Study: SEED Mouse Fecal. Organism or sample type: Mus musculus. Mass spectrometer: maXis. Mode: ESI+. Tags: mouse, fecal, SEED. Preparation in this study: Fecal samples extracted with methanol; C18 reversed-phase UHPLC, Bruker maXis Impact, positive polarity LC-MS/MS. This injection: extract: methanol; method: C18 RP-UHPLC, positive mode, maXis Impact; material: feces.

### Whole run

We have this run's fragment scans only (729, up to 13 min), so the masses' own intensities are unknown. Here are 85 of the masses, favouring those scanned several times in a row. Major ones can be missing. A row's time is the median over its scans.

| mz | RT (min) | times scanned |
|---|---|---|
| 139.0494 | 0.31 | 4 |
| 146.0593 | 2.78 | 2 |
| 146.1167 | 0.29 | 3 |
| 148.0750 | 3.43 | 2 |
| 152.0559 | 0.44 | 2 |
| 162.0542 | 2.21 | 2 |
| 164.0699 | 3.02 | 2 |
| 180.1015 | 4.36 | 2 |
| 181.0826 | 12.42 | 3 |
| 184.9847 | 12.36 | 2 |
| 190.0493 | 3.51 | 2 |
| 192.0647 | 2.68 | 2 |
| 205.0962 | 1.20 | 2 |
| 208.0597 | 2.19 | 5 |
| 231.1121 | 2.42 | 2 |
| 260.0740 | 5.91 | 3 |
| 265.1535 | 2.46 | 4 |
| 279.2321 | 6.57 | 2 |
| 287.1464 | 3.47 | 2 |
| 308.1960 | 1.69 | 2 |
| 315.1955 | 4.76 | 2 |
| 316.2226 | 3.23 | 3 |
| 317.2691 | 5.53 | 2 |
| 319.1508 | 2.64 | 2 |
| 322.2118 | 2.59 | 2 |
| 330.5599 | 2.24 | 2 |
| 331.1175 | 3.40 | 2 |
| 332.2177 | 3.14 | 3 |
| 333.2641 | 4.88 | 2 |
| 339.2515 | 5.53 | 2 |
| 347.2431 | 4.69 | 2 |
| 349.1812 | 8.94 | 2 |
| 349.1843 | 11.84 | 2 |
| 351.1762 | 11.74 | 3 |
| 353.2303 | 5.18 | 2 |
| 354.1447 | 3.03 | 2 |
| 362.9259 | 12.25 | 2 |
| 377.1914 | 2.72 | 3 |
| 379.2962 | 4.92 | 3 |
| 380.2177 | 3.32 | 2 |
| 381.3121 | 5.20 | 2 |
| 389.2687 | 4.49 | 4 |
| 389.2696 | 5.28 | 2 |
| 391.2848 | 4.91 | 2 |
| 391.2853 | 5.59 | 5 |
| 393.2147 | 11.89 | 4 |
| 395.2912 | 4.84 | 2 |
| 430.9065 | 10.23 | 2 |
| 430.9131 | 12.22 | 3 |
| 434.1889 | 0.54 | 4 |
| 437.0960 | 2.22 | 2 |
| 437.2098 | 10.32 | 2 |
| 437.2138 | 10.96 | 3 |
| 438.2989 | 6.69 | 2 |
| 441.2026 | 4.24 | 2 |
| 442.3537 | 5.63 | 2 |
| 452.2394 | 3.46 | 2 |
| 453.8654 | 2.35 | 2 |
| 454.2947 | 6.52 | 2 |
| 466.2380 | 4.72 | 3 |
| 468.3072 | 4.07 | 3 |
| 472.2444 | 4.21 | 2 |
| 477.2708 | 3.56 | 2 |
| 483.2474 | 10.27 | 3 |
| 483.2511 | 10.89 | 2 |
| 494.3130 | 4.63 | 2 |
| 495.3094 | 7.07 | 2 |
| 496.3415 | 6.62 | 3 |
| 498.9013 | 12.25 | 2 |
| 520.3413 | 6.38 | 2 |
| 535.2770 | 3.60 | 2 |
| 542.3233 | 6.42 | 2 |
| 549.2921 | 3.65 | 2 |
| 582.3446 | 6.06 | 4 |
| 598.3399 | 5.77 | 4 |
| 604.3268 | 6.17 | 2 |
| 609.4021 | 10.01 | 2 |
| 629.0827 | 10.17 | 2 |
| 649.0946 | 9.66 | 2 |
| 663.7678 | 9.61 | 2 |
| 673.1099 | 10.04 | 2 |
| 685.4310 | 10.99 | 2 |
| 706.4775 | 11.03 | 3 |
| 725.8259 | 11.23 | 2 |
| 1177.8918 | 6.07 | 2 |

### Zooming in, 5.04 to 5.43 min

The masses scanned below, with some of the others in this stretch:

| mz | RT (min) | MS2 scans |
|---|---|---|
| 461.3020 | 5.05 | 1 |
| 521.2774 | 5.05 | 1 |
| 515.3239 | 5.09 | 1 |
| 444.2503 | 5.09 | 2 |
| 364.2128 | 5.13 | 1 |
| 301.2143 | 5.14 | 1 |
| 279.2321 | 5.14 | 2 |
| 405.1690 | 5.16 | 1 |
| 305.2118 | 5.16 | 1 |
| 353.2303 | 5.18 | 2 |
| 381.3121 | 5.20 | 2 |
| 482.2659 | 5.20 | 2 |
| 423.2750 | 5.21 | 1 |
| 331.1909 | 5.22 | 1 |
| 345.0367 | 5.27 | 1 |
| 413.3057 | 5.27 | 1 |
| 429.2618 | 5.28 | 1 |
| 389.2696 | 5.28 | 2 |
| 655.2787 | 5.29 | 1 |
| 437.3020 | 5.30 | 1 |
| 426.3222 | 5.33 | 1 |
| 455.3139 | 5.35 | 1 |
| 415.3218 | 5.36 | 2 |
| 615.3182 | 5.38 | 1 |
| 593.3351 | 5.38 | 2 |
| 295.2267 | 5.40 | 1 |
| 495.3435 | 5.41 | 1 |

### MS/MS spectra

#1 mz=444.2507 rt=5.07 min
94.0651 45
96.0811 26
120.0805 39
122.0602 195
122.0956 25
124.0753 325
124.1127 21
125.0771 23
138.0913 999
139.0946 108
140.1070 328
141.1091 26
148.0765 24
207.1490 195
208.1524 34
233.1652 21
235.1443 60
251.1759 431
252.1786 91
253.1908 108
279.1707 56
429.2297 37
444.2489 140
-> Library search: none. Candidate ion formulas, none certain: C22H39NO6P+, score 0.52; C24H34N3O5+, score 0.16. If right, neutral C22H38NO6P, [M+H]+. Under C22H39NO6P+: assigned product ions: 253.1908 C12H30O3P+, 235.1443 C11H24O3P+, 140.1070 C8H14NO+, 138.0913 C8H12NO+, 124.0753 C7H10NO+, 122.0602 C7H8NO+, 94.0651 C6H8N+.

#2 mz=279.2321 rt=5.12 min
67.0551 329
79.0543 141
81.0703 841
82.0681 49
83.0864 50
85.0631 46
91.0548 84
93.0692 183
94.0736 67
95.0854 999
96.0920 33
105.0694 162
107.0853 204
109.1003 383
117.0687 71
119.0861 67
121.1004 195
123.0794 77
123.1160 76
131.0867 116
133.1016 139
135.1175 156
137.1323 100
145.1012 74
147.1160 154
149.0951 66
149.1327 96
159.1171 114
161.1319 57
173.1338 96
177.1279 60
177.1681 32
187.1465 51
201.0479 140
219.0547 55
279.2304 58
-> Lipid FA 18:3 (C18H30O2, [M+H]+), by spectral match.
Fragment ions: m/z 67.0551 C5H7+ | m/z 79.0543 C6H7+ | m/z 81.0703 C6H9+ (C12H22O2 lost) | m/z 83.0864 C6H11+ (C12H20O2 lost) | m/z 91.0548 C7H7+ (C11H24O2 lost) | m/z 93.0692 C7H9+ (C11H22O2 lost) | m/z 95.0854 C7H11+ (C11H20O2 lost) | m/z 105.0694 C8H9+ (C10H22O2 lost) | m/z 107.0853 C8H11+ (C10H20O2 lost) | m/z 109.1003 C8H13+ (C10H18O2 lost) | m/z 117.0687 C9H9+ | m/z 119.0861 C9H11+ (C9H20O2 lost) | m/z 121.1004 C9H13+ (C9H18O2 lost) | m/z 123.0794 C8H11O+ (C10H20O lost) | m/z 123.1160 C9H15+ (C9H16O2 lost) | m/z 131.0867 C10H11+ | m/z 133.1016 C10H13+ (C8H18O2 lost) | m/z 135.1175 C10H15+ (C8H16O2 lost) | m/z 137.1323 C10H17+ (C8H14O2 lost) | m/z 145.1012 C11H13+ | m/z 147.1160 C11H15+ (C7H16O2 lost) | m/z 149.0951 C10H13O+ (C8H18O lost) | m/z 149.1327 C11H17+ (C7H14O2 lost) | m/z 161.1319 C12H17+ (C6H14O2 lost) | m/z 177.1279 C12H17O+ (C6H14O lost) | m/z 279.2304 C18H31O2+ (precursor)

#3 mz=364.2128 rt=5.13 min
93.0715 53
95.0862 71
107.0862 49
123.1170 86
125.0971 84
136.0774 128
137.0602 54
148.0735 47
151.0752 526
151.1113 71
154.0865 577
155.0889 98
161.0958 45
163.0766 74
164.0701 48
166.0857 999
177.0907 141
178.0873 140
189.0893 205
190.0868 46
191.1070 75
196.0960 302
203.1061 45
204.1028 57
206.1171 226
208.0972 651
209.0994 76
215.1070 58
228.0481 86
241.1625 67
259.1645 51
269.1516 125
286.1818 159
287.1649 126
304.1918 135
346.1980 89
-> Likely formula C20H29NO5 ([M+H]+, ion C20H30NO5+). (p = 0.85).
Fragment ions: m/z 95.0862 C7H11+ | m/z 107.0862 C8H11+ | m/z 123.1170 C9H15+ | m/z 125.0971 C8H13O+ | m/z 137.0602 C8H9O2+ | m/z 151.0752 C9H11O2+ | m/z 151.1113 C10H15O+ | m/z 154.0865 C8H12NO2+ | m/z 161.0958 C11H13O+ | m/z 163.0766 C10H11O2+ | m/z 164.0701 C9H10NO2+ | m/z 166.0857 C9H12NO2+ (C11H18O3 lost) | m/z 177.0907 C11H13O2+ (C9H17NO3 lost) | m/z 178.0873 C10H12NO2+ (C10H18O3 lost) | m/z 189.0893 C12H13O2+ (C8H17NO3 lost) | m/z 190.0868 C11H12NO2+ (C9H18O3 lost) | m/z 191.1070 C12H15O2+ (C8H15NO3 lost) | m/z 196.0960 C10H14NO3+ (C10H16O2 lost) | m/z 203.1061 C13H15O2+ (C7H15NO3 lost) | m/z 204.1028 C12H14NO2+ (C8H16O3 lost) | m/z 206.1171 C12H16NO2+ (C8H14O3 lost) | m/z 208.0972 C11H14NO3+ (C9H16O2 lost) | m/z 215.1070 C14H15O2+ (C6H15NO3 lost) | m/z 269.1516 C18H21O2+ | m/z 286.1818 C18H24NO2+ (C2H6O3 lost) | m/z 287.1649 C18H23O3+ (C2H7NO2 lost) | m/z 304.1918 C18H26NO3+ (C2H4O2 lost) | m/z 346.1980 C20H28NO4+ (H2O lost)

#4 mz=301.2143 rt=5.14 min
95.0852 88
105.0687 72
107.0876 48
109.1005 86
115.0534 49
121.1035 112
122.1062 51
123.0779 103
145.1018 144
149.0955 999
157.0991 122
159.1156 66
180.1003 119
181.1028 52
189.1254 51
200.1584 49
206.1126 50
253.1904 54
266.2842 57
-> Elutes with scan 2, and together they fit one molecule, C18H30O2, as [M+H]+ there and [M+Na]+ here. Without that clue: Best ion formula, uncertain: C20H29O2+. A better scan would help confirm this. (p = 0.87).
Fragment ions: m/z 95.0852 C7H11+ | m/z 105.0687 C8H9+ (C12H20O2 lost) | m/z 109.1005 C8H13+ (C12H16O2 lost) | m/z 115.0534 C9H7+ (C11H22O2 lost) | m/z 145.1018 C11H13+ (C9H16O2 lost) | m/z 149.0955 C10H13O+ (C10H16O lost) | m/z 157.0991 C12H13+ (C8H16O2 lost) | m/z 159.1156 C12H15+ (C8H14O2 lost) | m/z 189.1254 C13H17O+ (C7H12O lost)

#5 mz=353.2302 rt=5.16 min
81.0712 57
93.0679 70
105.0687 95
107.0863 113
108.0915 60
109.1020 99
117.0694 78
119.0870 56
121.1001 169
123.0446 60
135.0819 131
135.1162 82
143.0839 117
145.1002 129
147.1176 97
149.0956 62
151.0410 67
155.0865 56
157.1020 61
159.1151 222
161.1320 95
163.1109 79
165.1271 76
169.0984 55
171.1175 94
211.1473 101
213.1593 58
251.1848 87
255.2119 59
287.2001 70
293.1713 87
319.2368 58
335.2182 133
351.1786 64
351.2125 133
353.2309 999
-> Best ion formula, uncertain: C20H33O5+. (p = 0.54).
Fragment ions: m/z 81.0712 C6H9+ | m/z 93.0679 C7H9+ | m/z 105.0687 C8H9+ | m/z 107.0863 C8H11+ | m/z 109.1020 C8H13+ | m/z 117.0694 C9H9+ | m/z 119.0870 C9H11+ | m/z 121.1001 C9H13+ | m/z 123.0446 C7H7O2+ | m/z 135.0819 C9H11O+ | m/z 135.1162 C10H15+ | m/z 143.0839 C11H11+ | m/z 145.1002 C11H13+ | m/z 147.1176 C11H15+ | m/z 149.0956 C10H13O+ | m/z 155.0865 C12H11+ | m/z 157.1020 C12H13+ | m/z 159.1151 C12H15+ (C8H18O5 lost) | m/z 161.1320 C12H17+ (C8H16O5 lost) | m/z 163.1109 C11H15O+ (C9H18O4 lost) | m/z 165.1271 C11H17O+ (C9H16O4 lost) | m/z 171.1175 C13H15+ | m/z 251.1848 C12H27O5+ (C8H6 lost) | m/z 255.2119 C19H27+ | m/z 287.2001 C19H27O2+ | m/z 293.1713 C17H25O4+ (C3H8O lost) | m/z 335.2182 C20H31O4+ (H2O lost) | m/z 353.2309 C20H33O5+ (precursor)

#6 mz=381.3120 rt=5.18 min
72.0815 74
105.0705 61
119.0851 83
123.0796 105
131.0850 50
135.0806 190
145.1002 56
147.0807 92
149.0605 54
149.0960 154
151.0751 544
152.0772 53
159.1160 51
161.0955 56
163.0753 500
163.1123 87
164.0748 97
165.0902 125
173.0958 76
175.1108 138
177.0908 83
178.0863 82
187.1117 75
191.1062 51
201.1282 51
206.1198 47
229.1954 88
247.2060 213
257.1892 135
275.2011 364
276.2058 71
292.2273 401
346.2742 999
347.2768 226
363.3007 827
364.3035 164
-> Best ion formula, uncertain: C22H41N2O3+. (p = 0.55).
Fragment ions: m/z 72.0815 C4H10N+ | m/z 105.0705 C8H9+ | m/z 119.0851 C9H11+ | m/z 123.0796 C8H11O+ | m/z 131.0850 C10H11+ | m/z 135.0806 C9H11O+ | m/z 145.1002 C11H13+ | m/z 147.0807 C10H11O+ | m/z 149.0605 C9H9O2+ | m/z 149.0960 C10H13O+ | m/z 151.0751 C9H11O2+ | m/z 159.1160 C12H15+ | m/z 161.0955 C11H13O+ | m/z 163.0753 C10H11O2+ | m/z 163.1123 C11H15O+ | m/z 165.0902 C10H13O2+ | m/z 173.0958 C12H13O+ | m/z 175.1108 C12H15O+ | m/z 177.0908 C11H13O2+ | m/z 178.0863 C10H12NO2+ | m/z 187.1117 C13H15O+ | m/z 191.1062 C12H15O2+ | m/z 201.1282 C14H17O+ | m/z 247.2060 C17H27O+ (C5H14N2O2 lost) | m/z 292.2273 C18H30NO2+ (C4H11NO lost) | m/z 346.2742 C22H36NO2+ (H2O + NH3 lost) | m/z 363.3007 C22H39N2O2+ (H2O lost)

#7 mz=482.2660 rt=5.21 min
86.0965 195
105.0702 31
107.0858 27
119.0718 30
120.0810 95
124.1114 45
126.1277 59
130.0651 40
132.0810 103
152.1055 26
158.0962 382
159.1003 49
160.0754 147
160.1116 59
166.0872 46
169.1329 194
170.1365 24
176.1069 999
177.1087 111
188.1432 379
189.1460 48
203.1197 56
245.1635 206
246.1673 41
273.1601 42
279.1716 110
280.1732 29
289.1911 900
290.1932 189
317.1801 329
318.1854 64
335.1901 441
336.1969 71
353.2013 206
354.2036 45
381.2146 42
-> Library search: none. Formula: undetermined. By mass alone: 132.0810 C9H10N+, 126.1277 C8H16N+, 120.0810 C8H10N+, 86.0965 C5H12N+.

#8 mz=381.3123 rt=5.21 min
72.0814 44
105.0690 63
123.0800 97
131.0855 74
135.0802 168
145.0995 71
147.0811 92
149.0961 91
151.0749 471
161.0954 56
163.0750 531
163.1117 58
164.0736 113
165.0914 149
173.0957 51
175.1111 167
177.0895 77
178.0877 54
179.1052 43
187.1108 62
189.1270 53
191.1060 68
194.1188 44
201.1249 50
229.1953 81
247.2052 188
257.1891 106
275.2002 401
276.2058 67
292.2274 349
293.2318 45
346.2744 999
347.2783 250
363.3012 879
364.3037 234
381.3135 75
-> Best ion formula, uncertain: C22H41N2O3+. (p = 0.55).
Fragment ions: m/z 72.0814 C4H10N+ | m/z 105.0690 C8H9+ | m/z 123.0800 C8H11O+ | m/z 131.0855 C10H11+ | m/z 135.0802 C9H11O+ | m/z 145.0995 C11H13+ | m/z 147.0811 C10H11O+ | m/z 149.0961 C10H13O+ | m/z 151.0749 C9H11O2+ | m/z 161.0954 C11H13O+ | m/z 163.0750 C10H11O2+ | m/z 163.1117 C11H15O+ | m/z 165.0914 C10H13O2+ | m/z 173.0957 C12H13O+ | m/z 175.1111 C12H15O+ | m/z 177.0895 C11H13O2+ | m/z 178.0877 C10H12NO2+ | m/z 179.1052 C11H15O2+ | m/z 187.1108 C13H15O+ | m/z 189.1270 C13H17O+ | m/z 191.1060 C12H15O2+ | m/z 194.1188 C11H16NO2+ (C11H25NO lost) | m/z 247.2052 C17H27O+ (C5H14N2O2 lost) | m/z 292.2274 C18H30NO2+ (C4H11NO lost) | m/z 346.2744 C22H36NO2+ (H2O + NH3 lost) | m/z 363.3012 C22H39N2O2+ (H2O lost) | m/z 381.3135 C22H41N2O3+ (precursor)

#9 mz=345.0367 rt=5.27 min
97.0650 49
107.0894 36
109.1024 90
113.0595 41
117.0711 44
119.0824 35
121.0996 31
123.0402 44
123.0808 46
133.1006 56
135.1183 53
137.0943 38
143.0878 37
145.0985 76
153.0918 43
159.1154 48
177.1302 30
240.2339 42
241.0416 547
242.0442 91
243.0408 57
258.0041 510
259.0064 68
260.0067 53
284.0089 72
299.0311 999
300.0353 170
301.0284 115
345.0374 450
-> Likely formula C16H12N2O3S2 ([M+H]+, ion C16H13N2O3S2+). (p = 0.78).
Candidates for C16H12N2O3S2 [M+H]+, with the chance of each: COc1ccc2c(ccc3nc(C4=NC(C(=O)O)CS4)sc32)c1 (in silico) (0.09) | O=C(O)C1CSC(C2=NC3=CC(C=c4cc(O)ccc4=C3)S2)=N1 (0.03) | something else (0.88)
Fragment ions: m/z 258.0041 C13H8NOS2+ (C3H5NO2 lost) | m/z 299.0311 C15H11N2OS2+ (CH2O2 lost) | m/z 345.0374 C16H13N2O3S2+ (precursor)

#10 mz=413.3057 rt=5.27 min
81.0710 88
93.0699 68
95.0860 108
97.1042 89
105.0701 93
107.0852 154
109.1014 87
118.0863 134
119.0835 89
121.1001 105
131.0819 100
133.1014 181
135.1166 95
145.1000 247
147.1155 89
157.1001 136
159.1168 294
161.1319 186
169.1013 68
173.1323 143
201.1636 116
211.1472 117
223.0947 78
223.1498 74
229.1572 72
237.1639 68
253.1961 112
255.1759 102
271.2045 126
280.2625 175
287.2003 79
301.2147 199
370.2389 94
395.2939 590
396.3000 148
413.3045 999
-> Best ion formula, uncertain: C27H41O3+. (p = 0.74).
Fragment ions: m/z 81.0710 C6H9+ | m/z 93.0699 C7H9+ | m/z 95.0860 C7H11+ | m/z 105.0701 C8H9+ | m/z 107.0852 C8H11+ | m/z 109.1014 C8H13+ | m/z 119.0835 C9H11+ | m/z 121.1001 C9H13+ | m/z 133.1014 C10H13+ | m/z 135.1166 C10H15+ | m/z 145.1000 C11H13+ | m/z 147.1155 C11H15+ | m/z 157.1001 C12H13+ | m/z 159.1168 C12H15+ | m/z 161.1319 C12H17+ | m/z 169.1013 C13H13+ | m/z 173.1323 C13H17+ | m/z 201.1636 C15H21+ | m/z 211.1472 C16H19+ | m/z 223.1498 C17H19+ (C10H22O3 lost) | m/z 229.1572 C16H21O+ (C11H20O2 lost) | m/z 237.1639 C18H21+ (C9H20O3 lost) | m/z 253.1961 C19H25+ (C8H16O3 lost) | m/z 255.1759 C18H23O+ (C9H18O2 lost) | m/z 271.2045 C19H27O+ (C8H14O2 lost) | m/z 287.2003 C19H27O2+ (C8H14O lost) | m/z 301.2147 C20H29O2+ (C7H12O lost) | m/z 395.2939 C27H39O2+ (H2O lost) | m/z 413.3045 C27H41O3+ (precursor)

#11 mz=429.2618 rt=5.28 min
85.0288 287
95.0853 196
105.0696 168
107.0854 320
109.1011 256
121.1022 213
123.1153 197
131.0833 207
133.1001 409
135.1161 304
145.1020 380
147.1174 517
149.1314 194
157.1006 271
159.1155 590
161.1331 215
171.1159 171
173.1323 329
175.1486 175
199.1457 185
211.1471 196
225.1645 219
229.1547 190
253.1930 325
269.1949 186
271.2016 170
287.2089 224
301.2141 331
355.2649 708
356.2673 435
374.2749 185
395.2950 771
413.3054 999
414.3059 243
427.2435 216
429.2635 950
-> Best ion formula, uncertain: C24H38NaO5+. A better scan would help confirm this. (p = 0.78).
Fragment ions: m/z 85.0288 C4H5O2+ | m/z 95.0853 C7H11+ | m/z 105.0696 C8H9+ | m/z 107.0854 C8H11+ | m/z 109.1011 C8H13+ | m/z 121.1022 C9H13+ | m/z 135.1161 C10H15+ | m/z 145.1020 C11H13+ | m/z 147.1174 C11H15+ | m/z 157.1006 C12H13+ | m/z 161.1331 C12H17+ | m/z 173.1323 C13H17+ | m/z 175.1486 C13H19+ | m/z 225.1645 C17H21+ | m/z 229.1547 C14H22NaO+ | m/z 271.2016 C17H28NaO+ (C7H10O4 lost) | m/z 355.2649 C24H35O2+ | m/z 429.2635 C24H38NaO5+ (precursor)

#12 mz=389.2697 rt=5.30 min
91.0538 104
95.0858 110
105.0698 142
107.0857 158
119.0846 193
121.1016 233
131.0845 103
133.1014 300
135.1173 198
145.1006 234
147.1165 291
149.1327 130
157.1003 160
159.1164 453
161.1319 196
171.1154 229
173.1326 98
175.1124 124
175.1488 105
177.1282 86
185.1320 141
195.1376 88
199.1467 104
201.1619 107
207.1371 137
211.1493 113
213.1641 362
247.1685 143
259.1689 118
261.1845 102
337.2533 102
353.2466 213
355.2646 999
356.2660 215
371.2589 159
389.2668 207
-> The ion is C24H37O4+. (p = 1.00).
Fragment ions: m/z 91.0538 C7H7+ | m/z 95.0858 C7H11+ | m/z 105.0698 C8H9+ | m/z 107.0857 C8H11+ | m/z 119.0846 C9H11+ | m/z 121.1016 C9H13+ | m/z 131.0845 C10H11+ | m/z 133.1014 C10H13+ | m/z 135.1173 C10H15+ | m/z 145.1006 C11H13+ | m/z 147.1165 C11H15+ | m/z 149.1327 C11H17+ | m/z 157.1003 C12H13+ | m/z 159.1164 C12H15+ | m/z 161.1319 C12H17+ | m/z 171.1154 C13H15+ | m/z 173.1326 C13H17+ | m/z 175.1124 C12H15O+ | m/z 175.1488 C13H19+ | m/z 177.1282 C12H17O+ | m/z 185.1320 C14H17+ | m/z 195.1376 C12H19O2+ (C12H18O2 lost) | m/z 199.1467 C15H19+ (C9H18O4 lost) | m/z 201.1619 C15H21+ (C9H16O4 lost) | m/z 207.1371 C13H19O2+ (C11H18O2 lost) | m/z 211.1493 C16H19+ (C8H18O4 lost) | m/z 213.1641 C16H21+ (C8H16O4 lost) | m/z 247.1685 C16H23O2+ (C8H14O2 lost) | m/z 259.1689 C17H23O2+ (C7H14O2 lost) | m/z 261.1845 C17H25O2+ (C7H12O2 lost) | m/z 353.2466 C24H33O2+ (2 H2O lost) | m/z 371.2589 C24H35O3+ (H2O lost) | m/z 389.2668 C24H37O4+ (precursor)

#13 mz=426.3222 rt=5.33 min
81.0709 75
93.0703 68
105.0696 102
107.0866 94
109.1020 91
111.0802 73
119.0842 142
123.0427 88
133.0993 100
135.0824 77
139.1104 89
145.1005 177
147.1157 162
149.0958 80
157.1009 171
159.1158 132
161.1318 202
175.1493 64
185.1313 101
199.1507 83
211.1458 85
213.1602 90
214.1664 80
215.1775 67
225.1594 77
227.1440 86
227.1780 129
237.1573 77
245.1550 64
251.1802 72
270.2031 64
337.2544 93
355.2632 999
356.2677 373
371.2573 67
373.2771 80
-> [M+NH4]+ of C24H40O5. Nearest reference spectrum cholic acid, CC(CCC(=O)O)C1CCC2C3C(O)CC4CC(O)CCC4(C)C3CC(O)C12C; the fit is partial, so an isomer is as likely.
Fragment ions: m/z 81.0709 C6H9+ | m/z 93.0703 C7H9+ | m/z 105.0696 C8H9+ | m/z 107.0866 C8H11+ | m/z 109.1020 C8H13+ | m/z 119.0842 C9H11+ | m/z 133.0993 C10H13+ | m/z 145.1005 C11H13+ | m/z 147.1157 C11H15+ | m/z 157.1009 C12H13+ | m/z 159.1158 C12H15+ | m/z 161.1318 C12H17+ | m/z 175.1493 C13H19+ | m/z 185.1313 C14H17+ | m/z 211.1458 C16H19+ | m/z 215.1775 C16H23+ | m/z 227.1440 C16H19O+ | m/z 227.1780 C17H23+ | m/z 337.2544 C24H33O+ | m/z 355.2632 C24H35O2+

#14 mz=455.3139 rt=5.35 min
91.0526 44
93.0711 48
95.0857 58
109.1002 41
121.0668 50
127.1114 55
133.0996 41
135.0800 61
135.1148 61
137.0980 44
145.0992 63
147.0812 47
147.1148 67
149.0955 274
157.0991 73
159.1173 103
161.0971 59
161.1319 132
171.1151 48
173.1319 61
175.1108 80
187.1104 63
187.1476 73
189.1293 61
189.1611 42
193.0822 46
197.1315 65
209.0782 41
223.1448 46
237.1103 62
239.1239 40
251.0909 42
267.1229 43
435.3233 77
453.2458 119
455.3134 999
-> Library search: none. Formula: undetermined. By mass alone: 93.0711 C7H9+.

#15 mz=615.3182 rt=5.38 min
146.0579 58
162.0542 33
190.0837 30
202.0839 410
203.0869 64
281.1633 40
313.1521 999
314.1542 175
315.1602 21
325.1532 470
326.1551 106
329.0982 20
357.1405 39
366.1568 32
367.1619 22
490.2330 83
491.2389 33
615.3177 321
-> [M+Na]+ of C33H44N4O6, probably Urobilinogen, CCC1=C(C)C(Cc2[nH]c(Cc3[nH]c(CC4NC(=O)C(C)=C4CC)c(C)c3CCC(=O)O)c(CCC(=O)O)c2C)NC1=O. (p = 0.71).
Candidates for C33H44N4O6 [M+Na]+, with the chance of each: Urobilinogen, CCC1=C(C)C(Cc2[nH]c(Cc3[nH]c(CC4NC(=O)C(C)=C4CC)c(C)c3CCC(=O)O)c(CCC(=O)O)c2C)NC1=O (0.71) | CCC1=C(C)C(Cc2[nH]c(Cc3[nH]c(CC4NC(=O)C(CC)=C4C)c(C)c3CCC(=O)O)c(CCC(=O)O)c2C)NC1=O (0.08) | something else (0.21)

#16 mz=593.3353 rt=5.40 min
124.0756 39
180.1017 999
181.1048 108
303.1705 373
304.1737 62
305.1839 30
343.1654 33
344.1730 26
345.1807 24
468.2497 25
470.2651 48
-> Elutes with scan 15, and the two masses fit one molecule, C33H44N4O6, as [M+Na]+ there and [M+H]+ here. Tentatively Urobilinogen, CCC1=C(C)C(Cc2[nH]c(Cc3[nH]c(CC4NC(=O)C(C)=C4CC)c(C)c3CCC(=O)O)c(CCC(=O)O)c2C)NC1=O (C33H44N4O6, [M+H]+). (p = 0.65).
Candidates for C33H44N4O6 [M+H]+, with the chance of each: Urobilinogen, CCC1=C(C)C(Cc2[nH]c(Cc3[nH]c(CC4NC(=O)C(C)=C4CC)c(C)c3CCC(=O)O)c(CCC(=O)O)c2C)NC1=O (0.65) | CCC1=C(C)C(Cc2[nH]c(Cc3[nH]c(CC4NC(=O)C(CC)=C4C)c(C)c3CCC(=O)O)c(CCC(=O)O)c2C)NC1=O (0.06) | something else (0.29)
Fragment ions: m/z 180.1017 C10H14NO2+

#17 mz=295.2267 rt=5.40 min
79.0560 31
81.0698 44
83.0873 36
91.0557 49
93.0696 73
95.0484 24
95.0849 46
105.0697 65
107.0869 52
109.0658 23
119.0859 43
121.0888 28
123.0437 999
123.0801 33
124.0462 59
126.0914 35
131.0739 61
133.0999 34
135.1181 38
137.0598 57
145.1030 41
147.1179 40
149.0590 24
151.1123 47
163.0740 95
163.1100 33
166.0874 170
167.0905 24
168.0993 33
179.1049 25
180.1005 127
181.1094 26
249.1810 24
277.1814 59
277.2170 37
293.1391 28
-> The ion is C18H31O3+. (p = 0.91).
Fragment ions: m/z 81.0698 C6H9+ | m/z 91.0557 C7H7+ | m/z 93.0696 C7H9+ | m/z 95.0849 C7H11+ | m/z 105.0697 C8H9+ (C10H22O3 lost) | m/z 107.0869 C8H11+ (C10H20O3 lost) | m/z 119.0859 C9H11+ (C9H20O3 lost) | m/z 123.0437 C7H7O2+ (C11H24O lost) | m/z 137.0598 C8H9O2+ (C10H22O lost) | m/z 151.1123 C10H15O+ (C8H16O2 lost)

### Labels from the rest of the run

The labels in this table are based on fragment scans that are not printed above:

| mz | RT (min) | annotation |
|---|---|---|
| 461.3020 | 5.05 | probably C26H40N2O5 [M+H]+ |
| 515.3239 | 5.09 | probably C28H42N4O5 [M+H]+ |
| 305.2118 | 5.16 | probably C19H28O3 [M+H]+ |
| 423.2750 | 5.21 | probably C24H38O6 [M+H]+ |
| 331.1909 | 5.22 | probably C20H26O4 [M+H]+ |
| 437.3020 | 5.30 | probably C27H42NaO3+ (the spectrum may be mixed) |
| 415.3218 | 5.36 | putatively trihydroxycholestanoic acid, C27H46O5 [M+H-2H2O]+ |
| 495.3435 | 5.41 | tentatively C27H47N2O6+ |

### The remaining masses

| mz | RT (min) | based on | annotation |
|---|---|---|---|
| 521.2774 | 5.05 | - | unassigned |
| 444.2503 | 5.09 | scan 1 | unassigned |
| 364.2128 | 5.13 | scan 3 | probably C20H29NO5 [M+H]+ |
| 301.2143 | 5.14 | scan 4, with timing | tentatively C20H29O2+, though it may just be [M+Na]+ of the molecule that gives 279.2321 (putatively FA 18:3) |
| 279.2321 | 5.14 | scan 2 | putatively FA 18:3, C18H30O2 [M+H]+ |
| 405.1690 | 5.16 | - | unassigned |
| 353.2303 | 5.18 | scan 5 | tentatively C20H33O5+ |
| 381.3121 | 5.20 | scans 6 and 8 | tentatively C22H41N2O3+ |
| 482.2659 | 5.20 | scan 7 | unassigned |
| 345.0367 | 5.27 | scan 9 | probably C16H12N2O3S2 [M+H]+ |
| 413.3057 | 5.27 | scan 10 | tentatively C27H41O3+ |
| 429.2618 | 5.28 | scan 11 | tentatively C24H38NaO5+ |
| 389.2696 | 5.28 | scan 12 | C24H37O4+ |
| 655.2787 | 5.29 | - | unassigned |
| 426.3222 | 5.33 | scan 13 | tentatively cholic acid or an isomer, C24H40O5 [M+NH4]+ |
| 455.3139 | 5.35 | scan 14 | unassigned |
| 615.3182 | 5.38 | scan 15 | likely Urobilinogen, C33H44N4O6 [M+Na]+ |
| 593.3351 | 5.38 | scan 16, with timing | probably [M+H]+ of the molecule that gives 615.3182 (likely Urobilinogen) |
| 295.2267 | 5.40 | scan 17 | C18H31O3+ |

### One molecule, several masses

- At 5.38 min, 2 masses probably come from one molecule, likely Urobilinogen (C33H44N4O6): 615.3182 [M+Na]+ and 593.3351 [M+H]+.